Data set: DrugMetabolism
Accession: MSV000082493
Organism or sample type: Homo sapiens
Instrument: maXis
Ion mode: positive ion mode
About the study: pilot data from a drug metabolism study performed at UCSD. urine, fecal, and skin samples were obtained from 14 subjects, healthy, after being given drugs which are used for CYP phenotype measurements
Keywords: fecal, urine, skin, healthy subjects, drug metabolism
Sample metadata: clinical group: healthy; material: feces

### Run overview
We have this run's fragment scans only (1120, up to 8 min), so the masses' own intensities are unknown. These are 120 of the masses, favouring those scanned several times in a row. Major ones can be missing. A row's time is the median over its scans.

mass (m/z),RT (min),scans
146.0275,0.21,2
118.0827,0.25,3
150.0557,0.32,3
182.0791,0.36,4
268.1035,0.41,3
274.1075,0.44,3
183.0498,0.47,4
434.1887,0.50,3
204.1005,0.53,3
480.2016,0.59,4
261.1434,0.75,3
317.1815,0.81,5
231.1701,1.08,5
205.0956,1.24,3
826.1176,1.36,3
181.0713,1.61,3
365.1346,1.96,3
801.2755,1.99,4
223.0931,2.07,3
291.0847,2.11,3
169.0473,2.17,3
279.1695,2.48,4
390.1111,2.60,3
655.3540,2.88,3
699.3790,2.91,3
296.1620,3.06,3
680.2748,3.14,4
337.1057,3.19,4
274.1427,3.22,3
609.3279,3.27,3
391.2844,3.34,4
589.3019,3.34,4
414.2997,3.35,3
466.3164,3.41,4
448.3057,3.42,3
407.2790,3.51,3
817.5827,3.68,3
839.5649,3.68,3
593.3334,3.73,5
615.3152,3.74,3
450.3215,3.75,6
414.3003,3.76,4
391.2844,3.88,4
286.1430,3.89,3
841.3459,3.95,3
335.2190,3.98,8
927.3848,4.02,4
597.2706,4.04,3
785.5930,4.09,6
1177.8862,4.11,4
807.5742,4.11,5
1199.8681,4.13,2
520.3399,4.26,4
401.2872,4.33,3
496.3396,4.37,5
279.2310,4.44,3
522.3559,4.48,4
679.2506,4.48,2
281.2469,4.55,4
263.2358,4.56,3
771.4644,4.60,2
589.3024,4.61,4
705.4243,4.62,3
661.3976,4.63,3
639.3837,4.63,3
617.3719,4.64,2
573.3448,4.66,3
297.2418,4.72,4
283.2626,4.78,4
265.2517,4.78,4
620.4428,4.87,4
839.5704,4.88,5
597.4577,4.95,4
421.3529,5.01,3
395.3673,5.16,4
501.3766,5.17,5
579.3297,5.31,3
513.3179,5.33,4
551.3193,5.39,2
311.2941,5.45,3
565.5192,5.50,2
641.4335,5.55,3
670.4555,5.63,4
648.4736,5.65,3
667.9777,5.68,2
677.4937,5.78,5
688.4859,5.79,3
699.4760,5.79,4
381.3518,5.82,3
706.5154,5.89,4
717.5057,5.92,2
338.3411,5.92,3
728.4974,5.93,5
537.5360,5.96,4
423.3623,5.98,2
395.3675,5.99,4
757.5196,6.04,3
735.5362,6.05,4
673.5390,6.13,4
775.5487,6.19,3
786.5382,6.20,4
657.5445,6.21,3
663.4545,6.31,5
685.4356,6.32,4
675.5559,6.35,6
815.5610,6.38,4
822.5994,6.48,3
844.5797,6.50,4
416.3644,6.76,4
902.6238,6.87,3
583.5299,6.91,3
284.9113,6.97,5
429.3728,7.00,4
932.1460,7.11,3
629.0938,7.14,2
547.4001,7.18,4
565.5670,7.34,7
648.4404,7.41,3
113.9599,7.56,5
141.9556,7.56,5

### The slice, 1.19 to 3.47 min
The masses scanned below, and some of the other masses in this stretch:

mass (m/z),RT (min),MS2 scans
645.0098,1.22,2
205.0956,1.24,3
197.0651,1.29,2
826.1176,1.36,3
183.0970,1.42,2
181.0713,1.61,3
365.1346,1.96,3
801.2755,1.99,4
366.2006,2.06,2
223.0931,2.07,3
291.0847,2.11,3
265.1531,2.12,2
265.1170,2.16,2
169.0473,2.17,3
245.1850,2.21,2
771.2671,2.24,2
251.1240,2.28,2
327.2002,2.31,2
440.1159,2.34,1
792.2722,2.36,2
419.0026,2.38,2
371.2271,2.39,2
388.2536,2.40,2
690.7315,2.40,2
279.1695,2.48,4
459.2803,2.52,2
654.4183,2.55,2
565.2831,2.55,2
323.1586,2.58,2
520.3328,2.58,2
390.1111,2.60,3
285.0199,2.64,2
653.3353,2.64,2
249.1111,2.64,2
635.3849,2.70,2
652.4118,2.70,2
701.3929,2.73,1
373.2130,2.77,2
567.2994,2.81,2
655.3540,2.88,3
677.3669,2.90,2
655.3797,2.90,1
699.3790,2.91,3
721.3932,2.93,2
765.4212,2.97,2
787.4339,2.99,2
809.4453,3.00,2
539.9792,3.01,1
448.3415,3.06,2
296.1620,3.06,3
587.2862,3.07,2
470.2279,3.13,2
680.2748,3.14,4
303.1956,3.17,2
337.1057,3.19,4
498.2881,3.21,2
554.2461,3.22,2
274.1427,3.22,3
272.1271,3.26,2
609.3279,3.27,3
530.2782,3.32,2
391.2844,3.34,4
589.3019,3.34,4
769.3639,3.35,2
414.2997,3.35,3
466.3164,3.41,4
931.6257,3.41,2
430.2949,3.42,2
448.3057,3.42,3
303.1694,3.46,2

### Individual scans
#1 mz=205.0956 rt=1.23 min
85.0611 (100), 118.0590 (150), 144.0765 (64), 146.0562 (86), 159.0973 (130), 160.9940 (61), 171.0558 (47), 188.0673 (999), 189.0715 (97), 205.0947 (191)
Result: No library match. No formula scored well. Mass differences fit NH3 to 188.0673.

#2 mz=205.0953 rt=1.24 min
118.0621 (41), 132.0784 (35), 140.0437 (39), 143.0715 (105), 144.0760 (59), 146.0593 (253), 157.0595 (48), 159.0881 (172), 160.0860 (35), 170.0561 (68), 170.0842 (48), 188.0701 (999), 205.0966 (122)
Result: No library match. No formula scored well. Mass differences fit CH2O2 to 159.0881.

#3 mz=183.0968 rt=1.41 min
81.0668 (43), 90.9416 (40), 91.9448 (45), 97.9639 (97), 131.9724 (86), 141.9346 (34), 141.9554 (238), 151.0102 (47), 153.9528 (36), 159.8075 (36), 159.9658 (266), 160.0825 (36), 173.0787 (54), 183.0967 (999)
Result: Reads as inorganic or metal-containing ion.

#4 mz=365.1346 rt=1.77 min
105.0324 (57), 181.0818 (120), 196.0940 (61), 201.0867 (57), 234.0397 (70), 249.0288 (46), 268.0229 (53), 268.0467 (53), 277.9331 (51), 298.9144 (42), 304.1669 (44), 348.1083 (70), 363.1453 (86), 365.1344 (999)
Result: Ion formula probably C20H22NaO5+. This ion alone may not settle the call.

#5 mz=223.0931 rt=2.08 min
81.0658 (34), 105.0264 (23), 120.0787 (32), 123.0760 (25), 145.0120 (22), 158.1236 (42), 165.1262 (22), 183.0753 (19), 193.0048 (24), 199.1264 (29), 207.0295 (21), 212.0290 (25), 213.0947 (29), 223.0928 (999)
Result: Ion formula probably C10H16NaO4+. A better scan would help confirm this.

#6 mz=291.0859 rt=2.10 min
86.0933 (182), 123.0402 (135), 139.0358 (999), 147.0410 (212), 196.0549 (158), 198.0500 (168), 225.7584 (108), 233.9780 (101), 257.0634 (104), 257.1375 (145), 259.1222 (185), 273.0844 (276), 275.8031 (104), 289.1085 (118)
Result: Ion formula C15H15O6+; adduct and structure open. Some main peaks are unassigned, so the spectrum may be mixed.

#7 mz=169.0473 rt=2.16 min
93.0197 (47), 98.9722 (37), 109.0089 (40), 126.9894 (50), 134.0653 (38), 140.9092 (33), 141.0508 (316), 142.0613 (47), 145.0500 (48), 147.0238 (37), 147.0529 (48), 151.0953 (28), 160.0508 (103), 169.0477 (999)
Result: Ion formula probably C6H10NaO4+. A better scan would help confirm this.

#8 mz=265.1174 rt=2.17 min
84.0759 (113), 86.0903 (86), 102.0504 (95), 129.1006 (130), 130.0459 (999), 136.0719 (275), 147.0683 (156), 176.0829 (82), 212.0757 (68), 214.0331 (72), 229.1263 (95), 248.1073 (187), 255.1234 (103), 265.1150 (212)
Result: Ion formula C13H17N2O4+; adduct and structure open. A better scan would help confirm this. Some main peaks are unassigned, so the spectrum may be mixed.

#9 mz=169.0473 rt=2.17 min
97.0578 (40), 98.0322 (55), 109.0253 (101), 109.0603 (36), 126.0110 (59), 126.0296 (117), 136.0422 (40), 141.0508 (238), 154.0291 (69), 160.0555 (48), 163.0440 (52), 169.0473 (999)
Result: Ion formula probably C6H10NaO4+.

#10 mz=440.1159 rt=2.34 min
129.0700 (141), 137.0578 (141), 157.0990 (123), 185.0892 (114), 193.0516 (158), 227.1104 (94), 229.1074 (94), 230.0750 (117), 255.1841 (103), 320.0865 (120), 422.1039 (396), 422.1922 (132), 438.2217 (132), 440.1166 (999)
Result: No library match. No formula scored well. Mass differences fit H2O to 422.1039.

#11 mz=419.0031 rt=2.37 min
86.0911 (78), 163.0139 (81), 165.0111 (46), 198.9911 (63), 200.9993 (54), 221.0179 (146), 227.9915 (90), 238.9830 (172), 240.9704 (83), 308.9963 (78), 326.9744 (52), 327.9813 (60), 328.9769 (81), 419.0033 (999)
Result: Ion formula probably C12H19Cl3NaO8+. A better scan would help confirm this.

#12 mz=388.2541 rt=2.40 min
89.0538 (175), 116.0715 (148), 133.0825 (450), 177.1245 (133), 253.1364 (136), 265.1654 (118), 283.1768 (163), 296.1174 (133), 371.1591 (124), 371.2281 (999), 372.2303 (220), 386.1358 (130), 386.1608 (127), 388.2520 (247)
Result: Ion formula C16H38NO9+; adduct and structure open. A better scan would help confirm this.

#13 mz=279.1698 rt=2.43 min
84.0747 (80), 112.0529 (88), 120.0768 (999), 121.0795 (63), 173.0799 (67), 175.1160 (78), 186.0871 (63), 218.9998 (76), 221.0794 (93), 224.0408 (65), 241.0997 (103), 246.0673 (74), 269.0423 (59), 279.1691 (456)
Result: Likely formula C15H22N2O3 ([M+H]+, ion C15H23N2O3+). Class: Carboxylic acids and derivatives.
Ranked candidates for C15H22N2O3 [M+H]+: H-Phe-Leu-OH, CC(C)CC(NC(=O)C(N)Cc1ccccc1)C(=O)O (0.08); Phenylalanylisoleucine, CCC(C)C(NC(=O)C(N)Cc1ccccc1)C(=O)O (0.03); other (0.89)

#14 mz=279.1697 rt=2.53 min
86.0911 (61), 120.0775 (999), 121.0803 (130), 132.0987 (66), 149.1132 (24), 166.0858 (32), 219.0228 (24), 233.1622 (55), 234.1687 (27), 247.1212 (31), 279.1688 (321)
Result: [M+H]+ of C15H22N2O3; a weak lead is H-Ile-Phe, CCC(C)C(N)C(=O)NC(Cc1ccccc1)C(=O)O or something close to it. Class: Carboxylic acids and derivatives. A better scan would help confirm this.
Ranked candidates for C15H22N2O3 [M+H]+: H-Ile-Phe, CCC(C)C(N)C(=O)NC(Cc1ccccc1)C(=O)O (0.26); H-Leu-Phe-OH, CC(C)CC(N)C(=O)NC(Cc1ccccc1)C(=O)O (0.16); other (0.58)

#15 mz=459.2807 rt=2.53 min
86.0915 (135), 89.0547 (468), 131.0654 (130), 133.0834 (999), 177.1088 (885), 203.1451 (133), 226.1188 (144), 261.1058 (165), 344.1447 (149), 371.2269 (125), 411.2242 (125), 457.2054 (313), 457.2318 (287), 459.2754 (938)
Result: Ion formula probably C20H43O11+. Some main peaks are unassigned, so the spectrum may be mixed.

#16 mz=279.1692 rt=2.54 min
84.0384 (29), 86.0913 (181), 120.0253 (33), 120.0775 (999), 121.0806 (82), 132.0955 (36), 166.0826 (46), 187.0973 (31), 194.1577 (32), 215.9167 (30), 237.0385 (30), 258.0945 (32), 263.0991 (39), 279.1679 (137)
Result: [M+H]+ of C15H22N2O3; a weak lead is H-Ile-Phe, CCC(C)C(N)C(=O)NC(Cc1ccccc1)C(=O)O or something close to it. Class: Carboxylic acids and derivatives. A better scan would help confirm this.
Ranked candidates for C15H22N2O3 [M+H]+: H-Ile-Phe, CCC(C)C(N)C(=O)NC(Cc1ccccc1)C(=O)O (0.26); H-Leu-Phe-OH, CC(C)CC(N)C(=O)NC(Cc1ccccc1)C(=O)O (0.16); other (0.58)

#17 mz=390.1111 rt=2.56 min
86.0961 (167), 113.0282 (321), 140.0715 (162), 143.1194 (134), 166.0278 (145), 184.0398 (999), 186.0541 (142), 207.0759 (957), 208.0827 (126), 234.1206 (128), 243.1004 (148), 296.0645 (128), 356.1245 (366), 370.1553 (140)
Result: [M+H]+ of C18H19N3O5S; probably cefprozil, CC=CC1=C(C(=O)O)N2C(=O)C(NC(=O)C(N)c3ccc(O)cc3)C2SC1 or a near isomer. Class: Lactams.
Peaks: 296.0645 C15H10N3O4+; 243.1004 C15H15O3+; 208.0827 C10H12N2O3+•; 207.0759 C10H11N2O3+; 86.0961 C5H12N+

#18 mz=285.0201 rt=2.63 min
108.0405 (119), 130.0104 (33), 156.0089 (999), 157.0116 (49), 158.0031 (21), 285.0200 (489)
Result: [M+H]+ of C10H9ClN4O2S; probably Sulfaclozine, Nc1ccc(S(=O)(=O)Nc2cncc(Cl)n2)cc1 or a near isomer. Class: Benzene and substituted derivatives. A better scan would help confirm this.
Peaks: 285.0200 C10H10ClN4O2S+ precursor; 156.0089 C4H4N4OS+•

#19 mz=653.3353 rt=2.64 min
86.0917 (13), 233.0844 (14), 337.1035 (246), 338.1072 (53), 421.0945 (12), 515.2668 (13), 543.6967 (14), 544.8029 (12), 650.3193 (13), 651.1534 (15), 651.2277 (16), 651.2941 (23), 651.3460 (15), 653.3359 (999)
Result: Ion formula probably C28H54NaO15+. This ion alone may not settle the call.
Peaks: 653.3359 C28H54NaO15+ precursor; 515.2668 C22H43O13+

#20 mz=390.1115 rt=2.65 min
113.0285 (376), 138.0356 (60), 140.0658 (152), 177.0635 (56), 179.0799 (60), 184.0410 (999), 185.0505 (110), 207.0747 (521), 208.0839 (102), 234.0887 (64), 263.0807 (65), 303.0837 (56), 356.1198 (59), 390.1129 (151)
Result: [M+H]+ of C18H19N3O5S; probably cefprozil, CC=CC1=C(C(=O)O)N2C(=O)C(NC(=O)C(N)c3ccc(O)cc3)C2SC1 or a near isomer. Class: Lactams.
Peaks: 390.1129 C18H20N3O5S+ precursor; 263.0807 C16H11N2O2+; 208.0839 C10H12N2O3+•; 207.0747 C10H11N2O3+; 185.0505 C8H11NO2S+•; 184.0410 C8H10NO2S+; 179.0799 C9H11N2O2+; 138.0356 C7H8NS+

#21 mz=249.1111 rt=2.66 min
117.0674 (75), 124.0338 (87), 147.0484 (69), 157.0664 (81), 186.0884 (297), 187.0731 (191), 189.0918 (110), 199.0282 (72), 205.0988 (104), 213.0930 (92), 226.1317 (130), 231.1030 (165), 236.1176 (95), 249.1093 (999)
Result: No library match. No formula scored well. Mass differences fit C5H8O4 to 117.0674.

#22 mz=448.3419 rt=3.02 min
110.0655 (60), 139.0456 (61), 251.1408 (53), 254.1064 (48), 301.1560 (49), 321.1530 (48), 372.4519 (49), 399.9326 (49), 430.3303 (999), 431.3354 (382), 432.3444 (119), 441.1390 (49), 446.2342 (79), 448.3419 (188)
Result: Ion formula C27H46NO4+; adduct and structure open. Class: Steroids and steroid derivatives.
Peaks: 448.3419 C27H46NO4+ precursor; 430.3303 C27H44NO3+ loss of H2O

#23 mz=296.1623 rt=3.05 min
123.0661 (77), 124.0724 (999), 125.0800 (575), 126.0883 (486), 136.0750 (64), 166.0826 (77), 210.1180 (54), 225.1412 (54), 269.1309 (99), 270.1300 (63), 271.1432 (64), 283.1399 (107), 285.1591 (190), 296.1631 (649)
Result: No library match. No formula scored well. Small ions: 136.0750 C8H10NO+, 123.0661 C5H7N4+.

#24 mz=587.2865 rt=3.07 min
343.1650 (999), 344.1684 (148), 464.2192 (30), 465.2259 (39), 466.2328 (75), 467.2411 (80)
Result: Likely formula C33H38N4O6 ([M+H]+, ion C33H39N4O6+).

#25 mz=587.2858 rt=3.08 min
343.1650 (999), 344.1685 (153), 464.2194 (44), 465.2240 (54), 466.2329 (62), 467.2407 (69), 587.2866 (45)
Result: Likely formula C33H38N4O6 ([M+H]+, ion C33H39N4O6+).

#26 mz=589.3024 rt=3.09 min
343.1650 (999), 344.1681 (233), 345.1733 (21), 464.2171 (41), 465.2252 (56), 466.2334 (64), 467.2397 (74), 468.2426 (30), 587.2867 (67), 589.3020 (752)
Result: Ion formula C33H41N4O6+; adduct and structure open.

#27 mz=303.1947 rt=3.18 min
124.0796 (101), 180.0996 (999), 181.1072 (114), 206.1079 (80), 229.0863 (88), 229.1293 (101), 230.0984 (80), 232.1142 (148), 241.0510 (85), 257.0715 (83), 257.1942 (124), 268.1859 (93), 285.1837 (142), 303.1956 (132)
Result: Ion formula C19H27O3+; adduct and structure open. A better scan would help confirm this. Some main peaks are unassigned, so the spectrum may be mixed.

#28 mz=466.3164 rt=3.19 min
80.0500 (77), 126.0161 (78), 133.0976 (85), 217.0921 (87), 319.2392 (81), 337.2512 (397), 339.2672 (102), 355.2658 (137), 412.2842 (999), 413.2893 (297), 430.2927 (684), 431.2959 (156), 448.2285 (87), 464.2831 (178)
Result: Ion formula C26H44NO6+; adduct and structure open.

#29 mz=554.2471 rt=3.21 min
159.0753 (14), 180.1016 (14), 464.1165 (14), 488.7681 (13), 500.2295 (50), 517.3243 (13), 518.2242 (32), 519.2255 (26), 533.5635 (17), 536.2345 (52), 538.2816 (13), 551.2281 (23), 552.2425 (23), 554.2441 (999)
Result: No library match. No formula scored well. Mass differences fit H2O to 536.2345, 2 H2O to 518.2242. Small ions: 159.0753 C6H11N2O3+.

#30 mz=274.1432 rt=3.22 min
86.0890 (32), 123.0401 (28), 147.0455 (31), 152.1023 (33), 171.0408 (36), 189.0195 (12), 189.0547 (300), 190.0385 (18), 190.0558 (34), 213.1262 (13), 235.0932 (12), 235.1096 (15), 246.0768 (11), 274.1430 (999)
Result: Ion formula C16H20NO3+; adduct and structure open.
Peaks: 274.1430 C16H20NO3+ precursor; 213.1262 C15H17O+ loss of CH3NO2; 189.0547 C11H9O3+ loss of C5H11N

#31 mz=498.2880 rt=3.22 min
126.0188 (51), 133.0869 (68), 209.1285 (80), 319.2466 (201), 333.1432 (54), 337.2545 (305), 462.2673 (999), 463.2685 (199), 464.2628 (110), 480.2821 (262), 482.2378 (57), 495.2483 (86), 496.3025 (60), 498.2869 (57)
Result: Ion formula C26H44NO6S+; adduct and structure open.

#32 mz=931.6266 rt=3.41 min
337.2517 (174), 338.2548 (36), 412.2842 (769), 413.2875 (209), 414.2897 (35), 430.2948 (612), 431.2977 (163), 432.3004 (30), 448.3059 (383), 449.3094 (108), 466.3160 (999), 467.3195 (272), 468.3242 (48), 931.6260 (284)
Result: Ion formula C52H87N2O12+; adduct and structure open. Class: Steroids and steroid derivatives.
Peaks: 931.6260 C52H87N2O12+ precursor; 466.3160 C29H42N2O3+•; 448.3059 C29H40N2O2+•; 430.2948 C29H38N2O+•; 412.2842 C29H36N2+•; 337.2517 C24H33O+

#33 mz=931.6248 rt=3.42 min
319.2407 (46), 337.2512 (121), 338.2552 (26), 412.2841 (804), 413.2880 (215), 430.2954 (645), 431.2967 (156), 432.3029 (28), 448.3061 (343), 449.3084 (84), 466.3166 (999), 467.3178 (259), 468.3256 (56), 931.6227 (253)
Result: Ion formula C52H87N2O12+; adduct and structure open. Class: Steroids and steroid derivatives.
Peaks: 931.6227 C52H87N2O12+ precursor; 466.3166 C29H42N2O3+•; 448.3061 C29H40N2O2+•; 430.2954 C29H38N2O+•; 412.2841 C26H38NO3+; 337.2512 C24H33O+; 319.2407 C24H31+

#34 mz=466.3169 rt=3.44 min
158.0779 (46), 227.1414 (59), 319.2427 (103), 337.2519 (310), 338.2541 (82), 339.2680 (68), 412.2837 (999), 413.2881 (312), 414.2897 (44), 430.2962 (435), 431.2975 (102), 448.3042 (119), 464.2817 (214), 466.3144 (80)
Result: glycocholic acid, C26H43NO6, [M+H]+, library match (level 2). SMILES CC12C(O)CC3C(C(O)CC4CC(O)CCC43C)C1CCC2C(C)CCC(=O)NCC(=O)O A positional isomer or stereoisomer could give the same spectrum. Compound class: Lipids and lipid-like molecules > Steroids and steroid derivatives.
Peaks: 466.3144 C26H44NO6+ precursor; 448.3042 C26H42NO5+ loss of H2O; 412.2837 C26H38NO3+ loss of 3 H2O; 337.2519 C24H33O+; 227.1414 C16H19O+

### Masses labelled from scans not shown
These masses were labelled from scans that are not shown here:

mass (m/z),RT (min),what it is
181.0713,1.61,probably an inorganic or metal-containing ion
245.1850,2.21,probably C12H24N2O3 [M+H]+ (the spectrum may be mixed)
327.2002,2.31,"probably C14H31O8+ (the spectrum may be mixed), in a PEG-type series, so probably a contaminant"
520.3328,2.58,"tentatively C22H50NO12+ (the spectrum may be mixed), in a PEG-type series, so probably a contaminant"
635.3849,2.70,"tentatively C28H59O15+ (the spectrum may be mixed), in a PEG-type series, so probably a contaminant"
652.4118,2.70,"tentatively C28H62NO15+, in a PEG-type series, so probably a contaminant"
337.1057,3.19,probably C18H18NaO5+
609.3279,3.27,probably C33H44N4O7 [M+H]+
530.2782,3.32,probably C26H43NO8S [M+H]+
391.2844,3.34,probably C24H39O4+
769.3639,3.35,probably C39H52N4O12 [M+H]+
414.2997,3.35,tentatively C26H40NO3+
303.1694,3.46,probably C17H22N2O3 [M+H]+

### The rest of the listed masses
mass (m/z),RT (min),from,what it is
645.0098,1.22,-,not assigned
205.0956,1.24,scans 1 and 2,not assigned
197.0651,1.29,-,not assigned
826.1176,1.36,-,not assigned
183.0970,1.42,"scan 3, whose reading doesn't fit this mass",not assigned
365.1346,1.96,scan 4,tentatively C20H22NaO5+
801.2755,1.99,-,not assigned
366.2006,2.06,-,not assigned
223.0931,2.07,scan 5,tentatively C10H16NaO4+
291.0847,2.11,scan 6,probably C15H15O6+ (the spectrum may be mixed)
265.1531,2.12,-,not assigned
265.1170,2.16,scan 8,probably C13H17N2O4+ (the spectrum may be mixed)
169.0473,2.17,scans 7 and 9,tentatively C6H10NaO4+
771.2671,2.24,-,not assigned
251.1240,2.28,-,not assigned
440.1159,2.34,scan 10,not assigned
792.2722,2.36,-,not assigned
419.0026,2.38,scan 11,tentatively C12H19Cl3NaO8+
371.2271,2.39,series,"probably an ethoxylated polymer, one of a series with steps of C2H4O"
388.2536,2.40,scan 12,probably C16H38NO9+
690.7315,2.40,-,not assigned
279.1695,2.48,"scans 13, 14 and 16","tentatively H-Ile-Phe or an isomer, C15H22N2O3 [M+H]+"
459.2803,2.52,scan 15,"tentatively C20H43O11+ (the spectrum may be mixed), in a PEG-type series, so probably a contaminant"
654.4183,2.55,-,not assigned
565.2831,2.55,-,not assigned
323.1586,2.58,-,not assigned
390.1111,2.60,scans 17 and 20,"likely cefprozil or an isomer, C18H19N3O5S [M+H]+"
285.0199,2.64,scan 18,"likely Sulfaclozine or an isomer, C10H9ClN4O2S [M+H]+, often an added standard"
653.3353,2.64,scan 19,tentatively C28H54NaO15+
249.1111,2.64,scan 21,not assigned
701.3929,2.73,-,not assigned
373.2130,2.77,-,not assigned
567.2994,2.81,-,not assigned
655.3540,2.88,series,"probably an ethoxylated polymer, one of a series with steps of C2H4O"
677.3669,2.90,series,"probably an ethoxylated polymer, one of a series with steps of C2H4O"
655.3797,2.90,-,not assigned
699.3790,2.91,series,"probably an ethoxylated polymer, one of a series with steps of C2H4O"
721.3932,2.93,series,"probably an ethoxylated polymer, one of a series with steps of C2H4O"
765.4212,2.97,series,"probably an ethoxylated polymer, one of a series with steps of C2H4O"
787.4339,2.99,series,"probably an ethoxylated polymer, one of a series with steps of C2H4O"
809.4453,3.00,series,"probably an ethoxylated polymer, one of a series with steps of C2H4O"
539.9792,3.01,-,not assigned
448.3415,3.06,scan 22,C27H46NO4+
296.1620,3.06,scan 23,not assigned
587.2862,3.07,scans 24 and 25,probably C33H38N4O6 [M+H]+
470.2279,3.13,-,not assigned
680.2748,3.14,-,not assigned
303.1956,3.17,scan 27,probably C19H27O3+ (the spectrum may be mixed)
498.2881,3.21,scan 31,probably C26H44NO6S+
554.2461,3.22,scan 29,not assigned
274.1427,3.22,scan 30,C16H20NO3+
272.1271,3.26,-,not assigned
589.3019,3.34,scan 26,probably C33H41N4O6+
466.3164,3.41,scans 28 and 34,"putatively glycocholic acid, C26H43NO6 [M+H]+"
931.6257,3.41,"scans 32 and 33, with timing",probably [2M+H]+ of the molecule that gives 466.3164 (putatively glycocholic acid)
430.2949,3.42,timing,probably [M+H-2H2O]+ of the molecule that gives 466.3164 (putatively glycocholic acid)
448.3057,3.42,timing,probably [M+H-H2O]+ of the molecule that gives 466.3164 (putatively glycocholic acid)

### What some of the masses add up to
- At 3.41 min, 4 masses probably come from one molecule, putatively glycocholic acid (C26H43NO6): 466.3164 [M+H]+, 448.3057 [M+H-H2O]+, 430.2949 [M+H-2H2O]+ and 931.6257 [2M+H]+.